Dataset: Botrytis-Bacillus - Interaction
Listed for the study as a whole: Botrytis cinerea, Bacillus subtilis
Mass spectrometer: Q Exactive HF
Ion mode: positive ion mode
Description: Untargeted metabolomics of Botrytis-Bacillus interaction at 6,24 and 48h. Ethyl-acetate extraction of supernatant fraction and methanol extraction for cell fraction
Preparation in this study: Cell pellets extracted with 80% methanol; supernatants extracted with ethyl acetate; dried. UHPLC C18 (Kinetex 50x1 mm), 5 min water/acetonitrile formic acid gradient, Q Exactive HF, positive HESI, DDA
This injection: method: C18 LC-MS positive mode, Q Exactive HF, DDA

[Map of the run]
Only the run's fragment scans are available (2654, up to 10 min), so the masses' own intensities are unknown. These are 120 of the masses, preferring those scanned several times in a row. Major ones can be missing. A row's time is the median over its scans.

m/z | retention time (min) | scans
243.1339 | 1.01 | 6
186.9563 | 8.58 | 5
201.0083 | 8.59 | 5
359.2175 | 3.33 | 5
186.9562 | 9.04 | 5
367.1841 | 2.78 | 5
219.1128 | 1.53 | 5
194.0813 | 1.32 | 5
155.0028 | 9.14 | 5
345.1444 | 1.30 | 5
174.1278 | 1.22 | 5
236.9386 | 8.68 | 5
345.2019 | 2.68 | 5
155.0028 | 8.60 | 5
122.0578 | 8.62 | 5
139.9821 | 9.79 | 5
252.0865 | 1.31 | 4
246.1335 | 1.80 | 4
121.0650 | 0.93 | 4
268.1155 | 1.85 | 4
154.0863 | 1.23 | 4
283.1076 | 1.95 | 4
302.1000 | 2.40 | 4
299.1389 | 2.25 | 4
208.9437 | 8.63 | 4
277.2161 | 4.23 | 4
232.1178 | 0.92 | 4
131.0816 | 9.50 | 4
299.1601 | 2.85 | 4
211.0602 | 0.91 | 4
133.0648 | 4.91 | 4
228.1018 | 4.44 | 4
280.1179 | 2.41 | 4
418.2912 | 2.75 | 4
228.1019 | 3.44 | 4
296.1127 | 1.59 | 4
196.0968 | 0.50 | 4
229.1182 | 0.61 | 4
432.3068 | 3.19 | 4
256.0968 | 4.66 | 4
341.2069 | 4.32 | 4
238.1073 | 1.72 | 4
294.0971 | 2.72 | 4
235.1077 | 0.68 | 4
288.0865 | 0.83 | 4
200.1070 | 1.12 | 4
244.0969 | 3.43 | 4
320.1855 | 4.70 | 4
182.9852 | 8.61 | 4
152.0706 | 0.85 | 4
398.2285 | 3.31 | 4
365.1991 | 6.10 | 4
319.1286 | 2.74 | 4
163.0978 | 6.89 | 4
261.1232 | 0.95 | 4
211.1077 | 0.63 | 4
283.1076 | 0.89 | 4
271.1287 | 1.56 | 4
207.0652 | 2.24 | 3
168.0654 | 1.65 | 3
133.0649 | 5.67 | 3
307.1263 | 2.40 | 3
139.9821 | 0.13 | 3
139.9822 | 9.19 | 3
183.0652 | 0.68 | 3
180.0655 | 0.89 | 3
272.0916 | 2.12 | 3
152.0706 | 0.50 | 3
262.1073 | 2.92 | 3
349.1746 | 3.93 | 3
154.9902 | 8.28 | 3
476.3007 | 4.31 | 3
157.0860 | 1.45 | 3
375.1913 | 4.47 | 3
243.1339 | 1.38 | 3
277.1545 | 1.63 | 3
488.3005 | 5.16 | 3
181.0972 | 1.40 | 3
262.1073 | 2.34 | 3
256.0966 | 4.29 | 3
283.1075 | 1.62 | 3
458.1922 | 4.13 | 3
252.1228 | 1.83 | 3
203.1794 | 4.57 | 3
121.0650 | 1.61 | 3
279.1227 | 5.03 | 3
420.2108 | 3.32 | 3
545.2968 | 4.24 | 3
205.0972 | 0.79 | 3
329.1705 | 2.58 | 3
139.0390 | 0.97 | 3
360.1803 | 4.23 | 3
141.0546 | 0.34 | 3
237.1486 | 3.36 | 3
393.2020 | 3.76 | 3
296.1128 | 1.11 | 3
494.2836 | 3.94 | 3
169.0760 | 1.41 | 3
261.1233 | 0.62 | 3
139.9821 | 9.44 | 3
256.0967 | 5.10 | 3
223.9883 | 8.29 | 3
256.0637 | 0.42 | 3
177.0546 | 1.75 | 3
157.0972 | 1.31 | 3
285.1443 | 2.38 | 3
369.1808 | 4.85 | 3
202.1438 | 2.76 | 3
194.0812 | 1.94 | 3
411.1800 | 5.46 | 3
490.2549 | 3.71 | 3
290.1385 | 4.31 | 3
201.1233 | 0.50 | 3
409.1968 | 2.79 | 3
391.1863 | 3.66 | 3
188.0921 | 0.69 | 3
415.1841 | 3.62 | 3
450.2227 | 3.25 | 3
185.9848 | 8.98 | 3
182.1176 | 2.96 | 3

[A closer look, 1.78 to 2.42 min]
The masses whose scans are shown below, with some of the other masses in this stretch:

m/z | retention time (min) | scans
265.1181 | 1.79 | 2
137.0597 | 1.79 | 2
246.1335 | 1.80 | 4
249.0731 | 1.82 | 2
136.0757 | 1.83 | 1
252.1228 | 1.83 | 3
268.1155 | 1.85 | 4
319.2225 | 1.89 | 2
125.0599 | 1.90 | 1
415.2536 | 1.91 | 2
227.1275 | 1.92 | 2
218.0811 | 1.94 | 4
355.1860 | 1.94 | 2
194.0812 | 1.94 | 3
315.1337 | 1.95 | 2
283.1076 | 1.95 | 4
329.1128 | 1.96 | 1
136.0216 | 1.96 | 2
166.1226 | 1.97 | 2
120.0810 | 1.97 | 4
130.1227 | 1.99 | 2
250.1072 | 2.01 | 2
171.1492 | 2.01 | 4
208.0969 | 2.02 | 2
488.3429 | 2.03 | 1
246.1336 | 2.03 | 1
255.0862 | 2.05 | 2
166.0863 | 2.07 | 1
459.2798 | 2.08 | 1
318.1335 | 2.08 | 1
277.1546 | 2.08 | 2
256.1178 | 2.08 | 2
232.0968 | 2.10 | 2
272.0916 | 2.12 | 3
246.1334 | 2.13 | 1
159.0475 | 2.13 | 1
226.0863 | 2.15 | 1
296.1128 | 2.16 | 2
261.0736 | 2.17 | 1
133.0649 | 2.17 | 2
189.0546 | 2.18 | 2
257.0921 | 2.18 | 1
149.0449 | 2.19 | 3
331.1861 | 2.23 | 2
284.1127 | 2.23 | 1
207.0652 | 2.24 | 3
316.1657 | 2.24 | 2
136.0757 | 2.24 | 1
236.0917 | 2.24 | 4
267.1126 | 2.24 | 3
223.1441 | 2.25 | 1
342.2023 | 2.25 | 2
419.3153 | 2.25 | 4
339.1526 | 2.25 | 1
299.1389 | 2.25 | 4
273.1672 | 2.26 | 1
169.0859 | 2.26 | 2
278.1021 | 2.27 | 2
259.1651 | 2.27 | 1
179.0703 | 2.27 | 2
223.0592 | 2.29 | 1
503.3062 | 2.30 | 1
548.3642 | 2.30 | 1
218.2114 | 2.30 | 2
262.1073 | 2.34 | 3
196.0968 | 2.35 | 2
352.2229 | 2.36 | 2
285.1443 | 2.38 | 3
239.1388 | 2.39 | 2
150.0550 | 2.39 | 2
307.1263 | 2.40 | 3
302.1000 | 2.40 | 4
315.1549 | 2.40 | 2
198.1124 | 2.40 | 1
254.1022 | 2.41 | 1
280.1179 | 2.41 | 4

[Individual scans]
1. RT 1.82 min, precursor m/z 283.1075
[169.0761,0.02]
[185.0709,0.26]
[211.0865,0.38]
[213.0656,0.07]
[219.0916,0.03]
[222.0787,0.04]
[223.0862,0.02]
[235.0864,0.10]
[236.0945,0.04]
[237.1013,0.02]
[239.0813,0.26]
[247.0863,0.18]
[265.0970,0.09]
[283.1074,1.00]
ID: The ion is C16H15N2O3+. Estimated probability 1.00.
Peak assignments:
  169.0761 C11H9N2+
  185.0709 C11H9N2O+
  211.0865 C13H11N2O+
  213.0656 C12H9N2O2+
  219.0916 C15H11N2+
  223.0862 C14H11N2O+
  235.0864 C15H11N2O+
  239.0813 C14H11N2O2+
  247.0863 C16H11N2O+
  265.0970 C16H13N2O2+
  283.1074 precursor

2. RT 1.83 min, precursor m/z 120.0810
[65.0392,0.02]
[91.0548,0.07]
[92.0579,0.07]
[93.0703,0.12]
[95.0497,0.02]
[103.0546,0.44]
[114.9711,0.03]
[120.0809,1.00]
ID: The ion is C8H10N+. Estimated probability 1.00. Class: Organonitrogen compounds.
Peak assignments:
  65.0392 C5H5+
  91.0548 C7H7+
  93.0703 C7H9+
  103.0546 C8H7+
  120.0809 precursor

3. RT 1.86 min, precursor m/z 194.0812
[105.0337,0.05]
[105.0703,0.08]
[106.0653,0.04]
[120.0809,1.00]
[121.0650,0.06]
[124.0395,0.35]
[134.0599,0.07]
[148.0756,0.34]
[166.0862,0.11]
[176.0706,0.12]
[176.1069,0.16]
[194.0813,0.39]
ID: The ion is C10H12NO3+. Estimated probability 1.00.
Peak assignments:
  105.0337 C7H5O+
  105.0703 C8H9+
  106.0653 C7H8N+
  120.0809 C8H10N+
  121.0650 C8H9O+
  124.0395 C6H6NO2+
  134.0599 C8H8NO+
  148.0756 C9H10NO+
  166.0862 C9H12NO2+
  176.0706 C10H10NO2+
  194.0813 precursor

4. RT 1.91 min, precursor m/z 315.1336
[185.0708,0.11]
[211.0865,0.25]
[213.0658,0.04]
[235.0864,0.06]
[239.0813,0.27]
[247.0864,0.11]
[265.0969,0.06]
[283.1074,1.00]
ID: Likely formula C17H18N2O4 ([M+H]+, ion C17H19N2O4+). Estimated probability 0.99.
Peak assignments:
  185.0708 C11H9N2O+
  211.0865 C13H11N2O+
  213.0658 C12H9N2O2+
  235.0864 C15H11N2O+
  239.0813 C14H11N2O2+
  247.0864 C16H11N2O+
  265.0969 C16H13N2O2+
  283.1074 C16H15N2O3+
Chance of each structure for C17H18N2O4 [M+H]+:
  COC(CC(=O)c1nccc2c1[nH]c1ccccc12)C(O)CO (in silico): 18%
  something else: 82%

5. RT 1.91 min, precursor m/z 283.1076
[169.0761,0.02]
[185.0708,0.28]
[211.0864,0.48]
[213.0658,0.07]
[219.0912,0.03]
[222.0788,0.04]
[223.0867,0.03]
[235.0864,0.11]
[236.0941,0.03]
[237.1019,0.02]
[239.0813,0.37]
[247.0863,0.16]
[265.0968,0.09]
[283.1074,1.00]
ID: The ion is C16H15N2O3+. Estimated probability 1.00.
Peak assignments:
  169.0761 C11H9N2+
  185.0708 C11H9N2O+
  211.0864 C13H11N2O+
  213.0658 C12H9N2O2+
  219.0912 C15H11N2+
  223.0867 C14H11N2O+
  235.0864 C15H11N2O+
  237.1019 C15H13N2O+
  239.0813 C14H11N2O2+
  247.0863 C16H11N2O+
  265.0968 C16H13N2O2+
  283.1074 precursor

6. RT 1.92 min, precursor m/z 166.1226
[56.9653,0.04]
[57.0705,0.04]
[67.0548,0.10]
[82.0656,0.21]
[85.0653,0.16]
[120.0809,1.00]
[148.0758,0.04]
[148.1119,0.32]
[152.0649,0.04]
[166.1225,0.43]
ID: The ion is C10H16NO+. Estimated probability 1.00.
Peak assignments:
  57.0705 C4H9+
  67.0548 C5H7+
  82.0656 C5H8N+
  85.0653 C5H9O+
  120.0809 C8H10N+
  148.1119 C10H14N+
  166.1225 precursor

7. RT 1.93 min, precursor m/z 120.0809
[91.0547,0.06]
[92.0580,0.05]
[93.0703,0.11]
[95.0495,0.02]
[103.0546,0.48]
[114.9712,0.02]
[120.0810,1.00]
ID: The ion is C8H10N+. Estimated probability 1.00.
Peak assignments:
  91.0547 C7H7+
  93.0703 C7H9+
  103.0546 C8H7+
  120.0810 precursor

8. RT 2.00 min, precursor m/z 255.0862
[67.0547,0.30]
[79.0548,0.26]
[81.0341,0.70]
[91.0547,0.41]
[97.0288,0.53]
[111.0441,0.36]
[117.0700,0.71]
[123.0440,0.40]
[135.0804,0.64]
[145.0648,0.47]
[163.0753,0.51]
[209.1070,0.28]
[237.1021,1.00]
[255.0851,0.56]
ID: Losses from the precursor: C5H8O4 to 123.0440, C6H8O6 to 79.0548. Small ions: 135.0804 C9H11O+, 123.0440 C7H7O2+, 117.0700 C9H9+, 111.0441 C6H7O2+, 97.0288 C5H5O2+, 91.0547 C7H7+, 81.0341 C5H5O+, 79.0548 C6H7+, 67.0547 C5H7+.

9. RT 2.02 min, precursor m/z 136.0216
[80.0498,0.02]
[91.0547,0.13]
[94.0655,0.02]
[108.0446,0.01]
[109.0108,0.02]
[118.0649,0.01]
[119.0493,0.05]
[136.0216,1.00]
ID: Best ion formula, uncertain: C7H6NS+. Possibly formed in the source.

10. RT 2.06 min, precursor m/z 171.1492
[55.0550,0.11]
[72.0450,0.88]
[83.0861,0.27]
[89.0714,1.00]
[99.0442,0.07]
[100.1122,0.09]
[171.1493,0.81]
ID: Likely formula C9H18N2O ([M+H]+, ion C9H19N2O+). Estimated probability 0.88.
Peak assignments:
  55.0550 C4H7+
  72.0450 C3H6NO+
  83.0861 C6H11+
  89.0714 C3H9N2O+
  100.1122 C6H14N+
  171.1493 precursor
Chance of each structure for C9H18N2O [M+H]+:
  3-Cyclohexyl-1,1-dimethylurea, CN(C)C(=O)NC1CCCCC1: 27%
  something else: 73%

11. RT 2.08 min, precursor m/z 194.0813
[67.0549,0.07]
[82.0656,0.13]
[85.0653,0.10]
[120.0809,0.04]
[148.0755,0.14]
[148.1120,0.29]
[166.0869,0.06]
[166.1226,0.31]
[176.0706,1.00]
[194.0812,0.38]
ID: Likely formula C10H11NO3 ([M+H]+, ion C10H12NO3+). Estimated probability 0.73.
Peak assignments:
  67.0549 C5H7+
  82.0656 C5H8N+
  85.0653 C5H9O+
  120.0809 C8H10N+
  148.0755 C9H10NO+
  166.0869 C9H12NO2+
  176.0706 C10H10NO2+
  194.0812 precursor
Chance of each structure for C10H11NO3 [M+H]+:
  N-Formyl-phenylalanine, O=CNC(Cc1ccccc1)C(=O)O: 27%
  something else: 73%

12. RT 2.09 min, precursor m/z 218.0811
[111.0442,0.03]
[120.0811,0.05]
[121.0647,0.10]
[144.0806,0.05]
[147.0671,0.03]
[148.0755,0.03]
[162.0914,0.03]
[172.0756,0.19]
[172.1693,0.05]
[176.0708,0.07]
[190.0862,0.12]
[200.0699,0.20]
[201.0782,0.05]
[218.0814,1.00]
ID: Likely formula C12H11NO3 ([M+H]+, ion C12H12NO3+). Estimated probability 0.70.
Peak assignments:
  111.0442 C6H7O2+
  120.0811 C8H10N+
  121.0647 C8H9O+
  144.0806 C10H10N+
  148.0755 C9H10NO+
  162.0914 C10H12NO+
  172.0756 C11H10NO+
  176.0708 C10H10NO2+
  190.0862 C11H12NO2+
  201.0782 C12H11NO2+•
  218.0814 precursor
Chance of each structure for C12H11NO3 [M+H]+:
  1-(4-hydroxy-3,5-dimethylphenyl)pyrrole-2,5-dione, Cc1cc(N2C(=O)C=CC2=O)cc(C)c1O: 12%
  1-(4-hydroxy-2,5-dimethylphenyl)pyrrole-2,5-dione, Cc1cc(N2C(=O)C=CC2=O)c(C)cc1O: 7%
  1-(4-hydroxy-2,3-dimethylphenyl)pyrrole-2,5-dione, Cc1c(O)ccc(N2C(=O)C=CC2=O)c1C: 5%
  something else: 76%

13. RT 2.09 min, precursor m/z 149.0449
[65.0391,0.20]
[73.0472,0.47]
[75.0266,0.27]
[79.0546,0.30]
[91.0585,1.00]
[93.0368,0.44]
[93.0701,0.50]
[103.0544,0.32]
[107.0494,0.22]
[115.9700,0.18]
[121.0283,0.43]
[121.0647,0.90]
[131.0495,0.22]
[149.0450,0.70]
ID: Small ions: 79.0546 C6H7+.

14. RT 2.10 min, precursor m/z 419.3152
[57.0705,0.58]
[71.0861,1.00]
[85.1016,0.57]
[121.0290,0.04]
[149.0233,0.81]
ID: Likely formula C26H42O4 ([M+H]+, ion C26H43O4+). Estimated probability 0.98. Class: Benzene and substituted derivatives.
Peak assignments:
  57.0705 C4H9+
  71.0861 C5H11+
  85.1016 C6H13+
  121.0290 C7H5O2+
  149.0233 C8H5O3+

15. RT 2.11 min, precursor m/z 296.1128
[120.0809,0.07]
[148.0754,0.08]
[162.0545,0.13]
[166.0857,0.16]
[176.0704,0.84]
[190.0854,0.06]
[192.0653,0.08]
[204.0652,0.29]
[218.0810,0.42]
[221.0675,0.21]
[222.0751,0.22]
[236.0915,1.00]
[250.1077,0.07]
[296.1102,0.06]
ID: Likely formula C14H17NO6 ([M+H]+, ion C14H18NO6+). Estimated probability 0.87.
Peak assignments:
  120.0809 C8H10N+
  148.0754 C9H10NO+
  162.0545 C9H8NO2+
  166.0857 C9H12NO2+
  176.0704 C10H10NO2+
  192.0653 C10H10NO3+
  204.0652 C11H10NO3+
  218.0810 C12H12NO3+
  236.0915 C12H14NO4+
  250.1077 C13H16NO4+
  296.1102 precursor

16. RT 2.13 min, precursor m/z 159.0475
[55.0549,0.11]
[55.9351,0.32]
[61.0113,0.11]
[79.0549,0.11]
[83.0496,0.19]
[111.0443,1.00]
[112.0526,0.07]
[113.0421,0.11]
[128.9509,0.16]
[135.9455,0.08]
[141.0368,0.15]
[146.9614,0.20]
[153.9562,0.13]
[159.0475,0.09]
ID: Likely formula C7H10O2S ([M+H]+, ion C7H11O2S+). Estimated probability 0.81.
Peak assignments:
  55.0549 C4H7+
  61.0113 C2H5S+
  79.0549 C6H7+
  83.0496 C5H7O+
  111.0443 C6H7O2+
  113.0421 C6H9S+
  141.0368 C7H9OS+
  159.0475 precursor

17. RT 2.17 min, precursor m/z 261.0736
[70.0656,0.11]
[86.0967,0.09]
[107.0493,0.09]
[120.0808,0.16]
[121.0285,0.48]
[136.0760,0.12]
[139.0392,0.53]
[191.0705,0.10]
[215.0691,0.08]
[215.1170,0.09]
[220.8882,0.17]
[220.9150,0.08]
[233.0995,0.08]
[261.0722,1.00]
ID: Losses from the precursor: CH2O2 to 215.0691. Small ions: 139.0392 C7H7O3+, 107.0493 C7H7O+, 86.0967 C5H12N+, 70.0656 C4H8N+.

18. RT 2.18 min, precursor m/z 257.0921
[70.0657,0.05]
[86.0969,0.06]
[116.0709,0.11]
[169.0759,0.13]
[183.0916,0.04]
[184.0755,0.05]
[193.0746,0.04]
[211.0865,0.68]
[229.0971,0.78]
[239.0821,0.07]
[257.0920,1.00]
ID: The ion is C14H13N2O3+. Estimated probability 1.00.
Peak assignments:
  70.0657 C4H8N+
  169.0759 C11H9N2+
  183.0916 C12H11N2+
  184.0755 C12H10NO+
  211.0865 C13H11N2O+
  229.0971 C13H13N2O2+
  239.0821 C14H11N2O2+
  257.0920 precursor

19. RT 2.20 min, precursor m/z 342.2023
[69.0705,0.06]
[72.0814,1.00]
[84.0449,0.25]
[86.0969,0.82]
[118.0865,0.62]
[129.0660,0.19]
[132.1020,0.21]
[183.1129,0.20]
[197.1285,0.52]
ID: Level 3: related to the [M+H]+ ion of Pyroglutamylvaline, CC(C)C(NC(=O)C1CCC(=O)N1)C(=O)O, with +C6H11NO (+113.0841 Da). Formula C16H27N3O5, [M+H]+. Treat the relationship as a lead only.
Peak assignments:
  69.0705 C5H9+
  72.0814 C4H10N+
  84.0449 C4H6NO+
  86.0969 C5H12N+
  118.0865 C5H12NO2+
  129.0660 C5H9N2O2+
  183.1129 C9H15N2O2+
  197.1285 C10H17N2O2+

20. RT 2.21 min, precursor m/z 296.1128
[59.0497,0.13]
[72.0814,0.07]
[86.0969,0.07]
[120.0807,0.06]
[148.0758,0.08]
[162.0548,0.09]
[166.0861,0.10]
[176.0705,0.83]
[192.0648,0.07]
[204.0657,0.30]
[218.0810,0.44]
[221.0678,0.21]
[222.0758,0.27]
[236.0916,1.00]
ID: Likely formula C14H17NO6 ([M+H]+, ion C14H18NO6+). Estimated probability 0.86.
Peak assignments:
  59.0497 C3H7O+
  72.0814 C4H10N+
  86.0969 C5H12N+
  120.0807 C8H10N+
  148.0758 C9H10NO+
  162.0548 C9H8NO2+
  166.0861 C9H12NO2+
  176.0705 C10H10NO2+
  204.0657 C11H10NO3+
  218.0810 C12H12NO3+
  221.0678 C11H11NO4+•
  222.0758 C11H12NO4+
  236.0916 C12H14NO4+

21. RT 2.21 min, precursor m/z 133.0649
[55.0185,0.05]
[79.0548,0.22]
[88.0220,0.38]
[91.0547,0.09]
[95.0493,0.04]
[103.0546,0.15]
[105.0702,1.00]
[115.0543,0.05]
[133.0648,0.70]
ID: The ion is C9H9O+. Estimated probability 1.00.
Peak assignments:
  55.0185 C3H3O+
  79.0548 C6H7+
  91.0547 C7H7+
  95.0493 C6H7O+
  103.0546 C8H7+
  105.0702 C8H9+
  115.0543 C9H7+
  133.0648 precursor

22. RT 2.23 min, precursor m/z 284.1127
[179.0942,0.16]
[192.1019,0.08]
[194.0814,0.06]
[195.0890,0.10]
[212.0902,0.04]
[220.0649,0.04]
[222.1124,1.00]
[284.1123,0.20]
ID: The ion is C13H18NO6+. Estimated probability 1.00.
Peak assignments:
  179.0942 C10H13NO2+•
  192.1019 C11H14NO2+
  194.0814 C10H12NO3+
  195.0890 C10H13NO3+•
  222.1124 C12H16NO3+
  284.1123 precursor

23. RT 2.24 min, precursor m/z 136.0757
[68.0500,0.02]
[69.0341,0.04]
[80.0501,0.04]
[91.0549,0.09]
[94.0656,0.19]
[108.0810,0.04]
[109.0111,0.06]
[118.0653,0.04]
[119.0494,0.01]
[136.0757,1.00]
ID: The ion is C8H10NO+. Estimated probability 1.00.
Peak assignments:
  68.0500 C4H6N+
  69.0341 C4H5O+
  80.0501 C5H6N+
  91.0549 C7H7+
  94.0656 C6H8N+
  108.0810 C7H10N+
  118.0653 C8H8N+
  119.0494 C8H7O+
  136.0757 precursor

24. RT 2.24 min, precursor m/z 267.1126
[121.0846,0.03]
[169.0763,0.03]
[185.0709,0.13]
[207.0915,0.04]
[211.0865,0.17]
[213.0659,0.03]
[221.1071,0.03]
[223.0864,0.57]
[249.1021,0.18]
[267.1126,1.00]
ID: The ion is C16H15N2O2+. Estimated probability 1.00.
Peak assignments:
  169.0763 C11H9N2+
  185.0709 C11H9N2O+
  207.0915 C14H11N2+
  211.0865 C13H11N2O+
  213.0659 C12H9N2O2+
  221.1071 C15H13N2+
  223.0864 C14H11N2O+
  249.1021 C16H13N2O+
  267.1126 precursor

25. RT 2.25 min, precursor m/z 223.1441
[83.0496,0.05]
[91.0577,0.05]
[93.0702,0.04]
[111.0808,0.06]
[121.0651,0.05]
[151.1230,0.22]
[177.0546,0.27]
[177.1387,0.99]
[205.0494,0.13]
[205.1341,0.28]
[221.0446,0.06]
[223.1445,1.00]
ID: The ion is C12H19N2O2+. Estimated probability 0.99.
Peak assignments:
  83.0496 C5H7O+
  93.0702 C7H9+
  111.0808 C7H11O+
  121.0651 C8H9O+
  151.1230 C9H15N2+
  177.1387 C11H17N2+
  205.1341 C12H17N2O+
  223.1445 precursor

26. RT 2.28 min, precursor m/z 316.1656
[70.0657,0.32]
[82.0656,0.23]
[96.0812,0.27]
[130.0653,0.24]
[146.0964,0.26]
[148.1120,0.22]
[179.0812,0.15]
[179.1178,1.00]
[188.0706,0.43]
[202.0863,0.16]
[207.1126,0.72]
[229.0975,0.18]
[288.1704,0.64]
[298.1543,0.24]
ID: Likely formula C17H21N3O3 ([M+H]+, ion C17H22N3O3+). Estimated probability 0.74.
Peak assignments:
  70.0657 C4H8N+
  82.0656 C5H8N+
  96.0812 C6H10N+
  130.0653 C9H8N+
  146.0964 C10H12N+
  148.1120 C10H14N+
  179.0812 C9H11N2O2+
  179.1178 C10H15N2O+
  188.0706 C11H10NO2+
  202.0863 C12H12NO2+
  207.1126 C11H15N2O2+
  229.0975 C13H13N2O2+
  288.1704 C16H22N3O2+

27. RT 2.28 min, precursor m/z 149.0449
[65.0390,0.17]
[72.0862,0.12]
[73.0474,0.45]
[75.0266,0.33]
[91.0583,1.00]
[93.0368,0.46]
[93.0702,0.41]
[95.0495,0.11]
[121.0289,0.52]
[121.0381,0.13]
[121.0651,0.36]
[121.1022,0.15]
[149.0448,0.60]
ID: Small ions: 95.0495 C6H7O+.

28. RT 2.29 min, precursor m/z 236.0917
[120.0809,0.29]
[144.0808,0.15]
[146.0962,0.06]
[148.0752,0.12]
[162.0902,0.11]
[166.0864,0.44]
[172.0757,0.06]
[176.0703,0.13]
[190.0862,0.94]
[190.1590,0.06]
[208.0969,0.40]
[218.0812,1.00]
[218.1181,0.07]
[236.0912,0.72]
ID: Likely formula C12H13NO4 ([M+H]+, ion C12H14NO4+). Estimated probability 0.85.
Peak assignments:
  120.0809 C8H10N+
  144.0808 C10H10N+
  146.0962 C10H12N+
  148.0752 C9H10NO+
  166.0864 C9H12NO2+
  172.0757 C11H10NO+
  176.0703 C10H10NO2+
  190.0862 C11H12NO2+
  208.0969 C11H14NO3+
  218.0812 C12H12NO3+
  236.0912 precursor
Chance of each structure for C12H13NO4 [M+H]+:
  2-(2-oxopropanoylamino)-3-phenylpropanoic acid, CC(=O)C(=O)NC(Cc1ccccc1)C(=O)O: 26%
  something else: 74%

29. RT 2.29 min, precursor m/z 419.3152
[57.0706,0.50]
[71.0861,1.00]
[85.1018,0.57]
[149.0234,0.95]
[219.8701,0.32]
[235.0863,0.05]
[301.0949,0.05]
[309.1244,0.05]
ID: Likely formula C26H42O4 ([M+H]+, ion C26H43O4+). Estimated probability 0.97. Class: Benzene and substituted derivatives.
Peak assignments:
  57.0706 C4H9+
  71.0861 C5H11+
  85.1018 C6H13+
  149.0234 C8H5O3+

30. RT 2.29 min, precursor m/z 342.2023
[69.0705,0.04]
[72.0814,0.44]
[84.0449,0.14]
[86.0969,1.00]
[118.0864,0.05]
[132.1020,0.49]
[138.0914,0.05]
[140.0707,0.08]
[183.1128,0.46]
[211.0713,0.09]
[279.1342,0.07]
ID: Likely formula C16H27N3O5 ([M+H]+, ion C16H28N3O5+). Estimated probability 0.82. Class: Carboxylic acids and derivatives.
Peak assignments:
  69.0705 C5H9+
  72.0814 C4H10N+
  84.0449 C4H6NO+
  86.0969 C5H12N+
  118.0864 C5H12NO2+
  132.1020 C6H14NO2+
  138.0914 C8H12NO+
  140.0707 C7H10NO2+
  183.1128 C9H15N2O2+
  211.0713 C9H11N2O4+
  279.1342 C14H19N2O4+
Chance of each structure for C16H27N3O5 [M+H]+:
  CC(C)CC(NC(=O)C(NC(=O)C1CCC(=O)N1)C(C)C)C(=O)O (in silico): 9%
  CCC(C)C(NC(=O)C(NC(=O)C1CCC(=O)N1)C(C)C)C(=O)O (in silico): 4%
  something else: 87%

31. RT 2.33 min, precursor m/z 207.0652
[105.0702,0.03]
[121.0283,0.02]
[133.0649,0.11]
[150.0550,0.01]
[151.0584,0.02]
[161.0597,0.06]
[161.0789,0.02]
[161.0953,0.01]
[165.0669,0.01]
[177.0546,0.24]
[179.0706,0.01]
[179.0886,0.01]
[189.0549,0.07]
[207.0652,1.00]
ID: Likely formula C11H10O4 ([M+H]+, ion C11H11O4+). Estimated probability 0.93.
Peak assignments:
  105.0702 C8H9+
  121.0283 C7H5O2+
  133.0649 C9H9O+
  161.0597 C10H9O2+
  177.0546 C10H9O3+
  179.0706 C10H11O3+
  189.0549 C11H9O3+
  207.0652 precursor

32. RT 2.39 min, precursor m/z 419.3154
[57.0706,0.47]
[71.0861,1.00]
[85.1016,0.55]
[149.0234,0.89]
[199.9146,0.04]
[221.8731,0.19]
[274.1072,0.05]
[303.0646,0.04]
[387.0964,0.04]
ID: Likely formula C26H42O4 ([M+H]+, ion C26H43O4+). Estimated probability 0.97. Class: Benzene and substituted derivatives.
Peak assignments:
  57.0706 C4H9+
  71.0861 C5H11+
  85.1016 C6H13+
  149.0234 C8H5O3+

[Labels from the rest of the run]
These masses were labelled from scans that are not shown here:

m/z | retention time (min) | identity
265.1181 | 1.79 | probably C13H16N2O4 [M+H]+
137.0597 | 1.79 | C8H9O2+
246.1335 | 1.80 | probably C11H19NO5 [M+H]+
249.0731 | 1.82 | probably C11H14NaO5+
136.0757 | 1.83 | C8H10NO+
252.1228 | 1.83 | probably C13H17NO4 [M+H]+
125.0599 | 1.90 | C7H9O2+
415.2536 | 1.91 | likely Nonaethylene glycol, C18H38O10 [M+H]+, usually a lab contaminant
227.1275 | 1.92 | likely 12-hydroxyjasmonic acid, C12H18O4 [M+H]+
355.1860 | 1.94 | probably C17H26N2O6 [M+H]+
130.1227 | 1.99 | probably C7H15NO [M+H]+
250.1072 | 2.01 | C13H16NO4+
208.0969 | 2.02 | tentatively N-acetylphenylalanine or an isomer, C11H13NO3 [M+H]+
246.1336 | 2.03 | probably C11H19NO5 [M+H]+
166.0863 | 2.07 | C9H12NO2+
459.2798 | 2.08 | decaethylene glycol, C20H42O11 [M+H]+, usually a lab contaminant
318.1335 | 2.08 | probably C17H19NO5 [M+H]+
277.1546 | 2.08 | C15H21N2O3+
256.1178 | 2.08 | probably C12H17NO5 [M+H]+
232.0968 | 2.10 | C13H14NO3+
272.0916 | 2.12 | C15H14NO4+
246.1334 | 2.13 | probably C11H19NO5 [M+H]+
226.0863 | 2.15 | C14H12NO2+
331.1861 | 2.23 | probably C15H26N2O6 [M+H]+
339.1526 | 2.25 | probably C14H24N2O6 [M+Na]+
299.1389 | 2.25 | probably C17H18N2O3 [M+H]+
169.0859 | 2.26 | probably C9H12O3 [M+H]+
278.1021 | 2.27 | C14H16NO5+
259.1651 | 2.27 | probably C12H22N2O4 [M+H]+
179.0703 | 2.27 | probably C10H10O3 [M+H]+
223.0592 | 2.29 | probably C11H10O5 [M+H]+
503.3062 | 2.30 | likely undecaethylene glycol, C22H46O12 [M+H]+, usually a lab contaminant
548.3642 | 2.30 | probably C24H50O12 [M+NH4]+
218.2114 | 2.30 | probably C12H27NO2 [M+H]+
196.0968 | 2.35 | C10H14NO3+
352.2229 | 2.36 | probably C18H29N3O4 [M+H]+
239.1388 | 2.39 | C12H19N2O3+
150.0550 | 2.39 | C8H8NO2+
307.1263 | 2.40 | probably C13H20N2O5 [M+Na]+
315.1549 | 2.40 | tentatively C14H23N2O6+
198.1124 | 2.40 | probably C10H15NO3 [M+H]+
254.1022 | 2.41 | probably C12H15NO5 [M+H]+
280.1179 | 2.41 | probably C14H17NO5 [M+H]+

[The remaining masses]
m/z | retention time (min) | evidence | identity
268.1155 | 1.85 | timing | probably [M+Na]+ of the molecule that gives 246.1335 (C11H19NO5)
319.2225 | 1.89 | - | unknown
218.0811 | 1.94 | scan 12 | probably C12H11NO3 [M+H]+
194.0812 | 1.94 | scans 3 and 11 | probably C10H11NO3 [M+H]+
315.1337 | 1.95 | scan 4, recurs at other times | probably C17H18N2O4 [M+H]+ (perhaps background, or a peak's tail)
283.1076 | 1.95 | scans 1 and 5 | C16H15N2O3+
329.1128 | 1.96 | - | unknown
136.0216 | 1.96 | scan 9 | tentatively C7H6NS+
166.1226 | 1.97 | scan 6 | C10H16NO+
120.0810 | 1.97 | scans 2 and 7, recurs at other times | C8H10N+ (perhaps background, or a peak's tail)
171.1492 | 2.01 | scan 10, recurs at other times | probably C9H18N2O [M+H]+ (perhaps background, or a peak's tail)
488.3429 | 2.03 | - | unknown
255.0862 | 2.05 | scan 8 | unknown
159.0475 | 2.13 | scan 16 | probably C7H10O2S [M+H]+
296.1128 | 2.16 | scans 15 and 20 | probably C14H17NO6 [M+H]+
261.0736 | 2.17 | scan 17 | unknown
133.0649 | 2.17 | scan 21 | C9H9O+
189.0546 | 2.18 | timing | probably [M+H-H2O]+ of the molecule that gives 207.0652 (C11H10O4)
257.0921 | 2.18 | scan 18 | C14H13N2O3+
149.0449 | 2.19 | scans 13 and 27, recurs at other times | unknown (perhaps background, or a peak's tail)
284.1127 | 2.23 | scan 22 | C13H18NO6+
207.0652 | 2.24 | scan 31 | probably C11H10O4 [M+H]+
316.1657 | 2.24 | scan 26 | probably C17H21N3O3 [M+H]+
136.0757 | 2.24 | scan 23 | C8H10NO+
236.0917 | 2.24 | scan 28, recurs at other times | probably C12H13NO4 [M+H]+ (perhaps background, or a peak's tail)
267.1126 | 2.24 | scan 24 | C16H15N2O2+
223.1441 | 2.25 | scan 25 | C12H19N2O2+
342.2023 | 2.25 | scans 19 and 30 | probably C16H27N3O5 [M+H]+
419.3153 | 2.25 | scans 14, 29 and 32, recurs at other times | probably C26H42O4 [M+H]+ (perhaps background, or a peak's tail)
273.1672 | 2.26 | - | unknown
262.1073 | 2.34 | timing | probably [M+H-H2O]+ of the molecule that gives 280.1179 (C14H17NO5)
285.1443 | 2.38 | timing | probably [M+H]+ of the molecule that gives 307.1263 (C13H20N2O5)
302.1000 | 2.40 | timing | probably [M+Na]+ of the molecule that gives 280.1179 (C14H17NO5)

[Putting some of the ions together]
- At 1.80 min, 2 masses probably come from one molecule, C11H19NO5: 246.1335 [M+H]+ and 268.1155 [M+Na]+.
- At 2.24 min, 2 masses probably come from one molecule, C11H10O4: 207.0652 [M+H]+ and 189.0546 [M+H-H2O]+.
- At 2.40 min, 2 masses probably come from one molecule, C13H20N2O5: 307.1263 [M+Na]+ and 285.1443 [M+H]+.
- At 2.41 min, 3 masses probably come from one molecule, C14H17NO5: 280.1179 [M+H]+, 302.1000 [M+Na]+ and 262.1073 [M+H-H2O]+.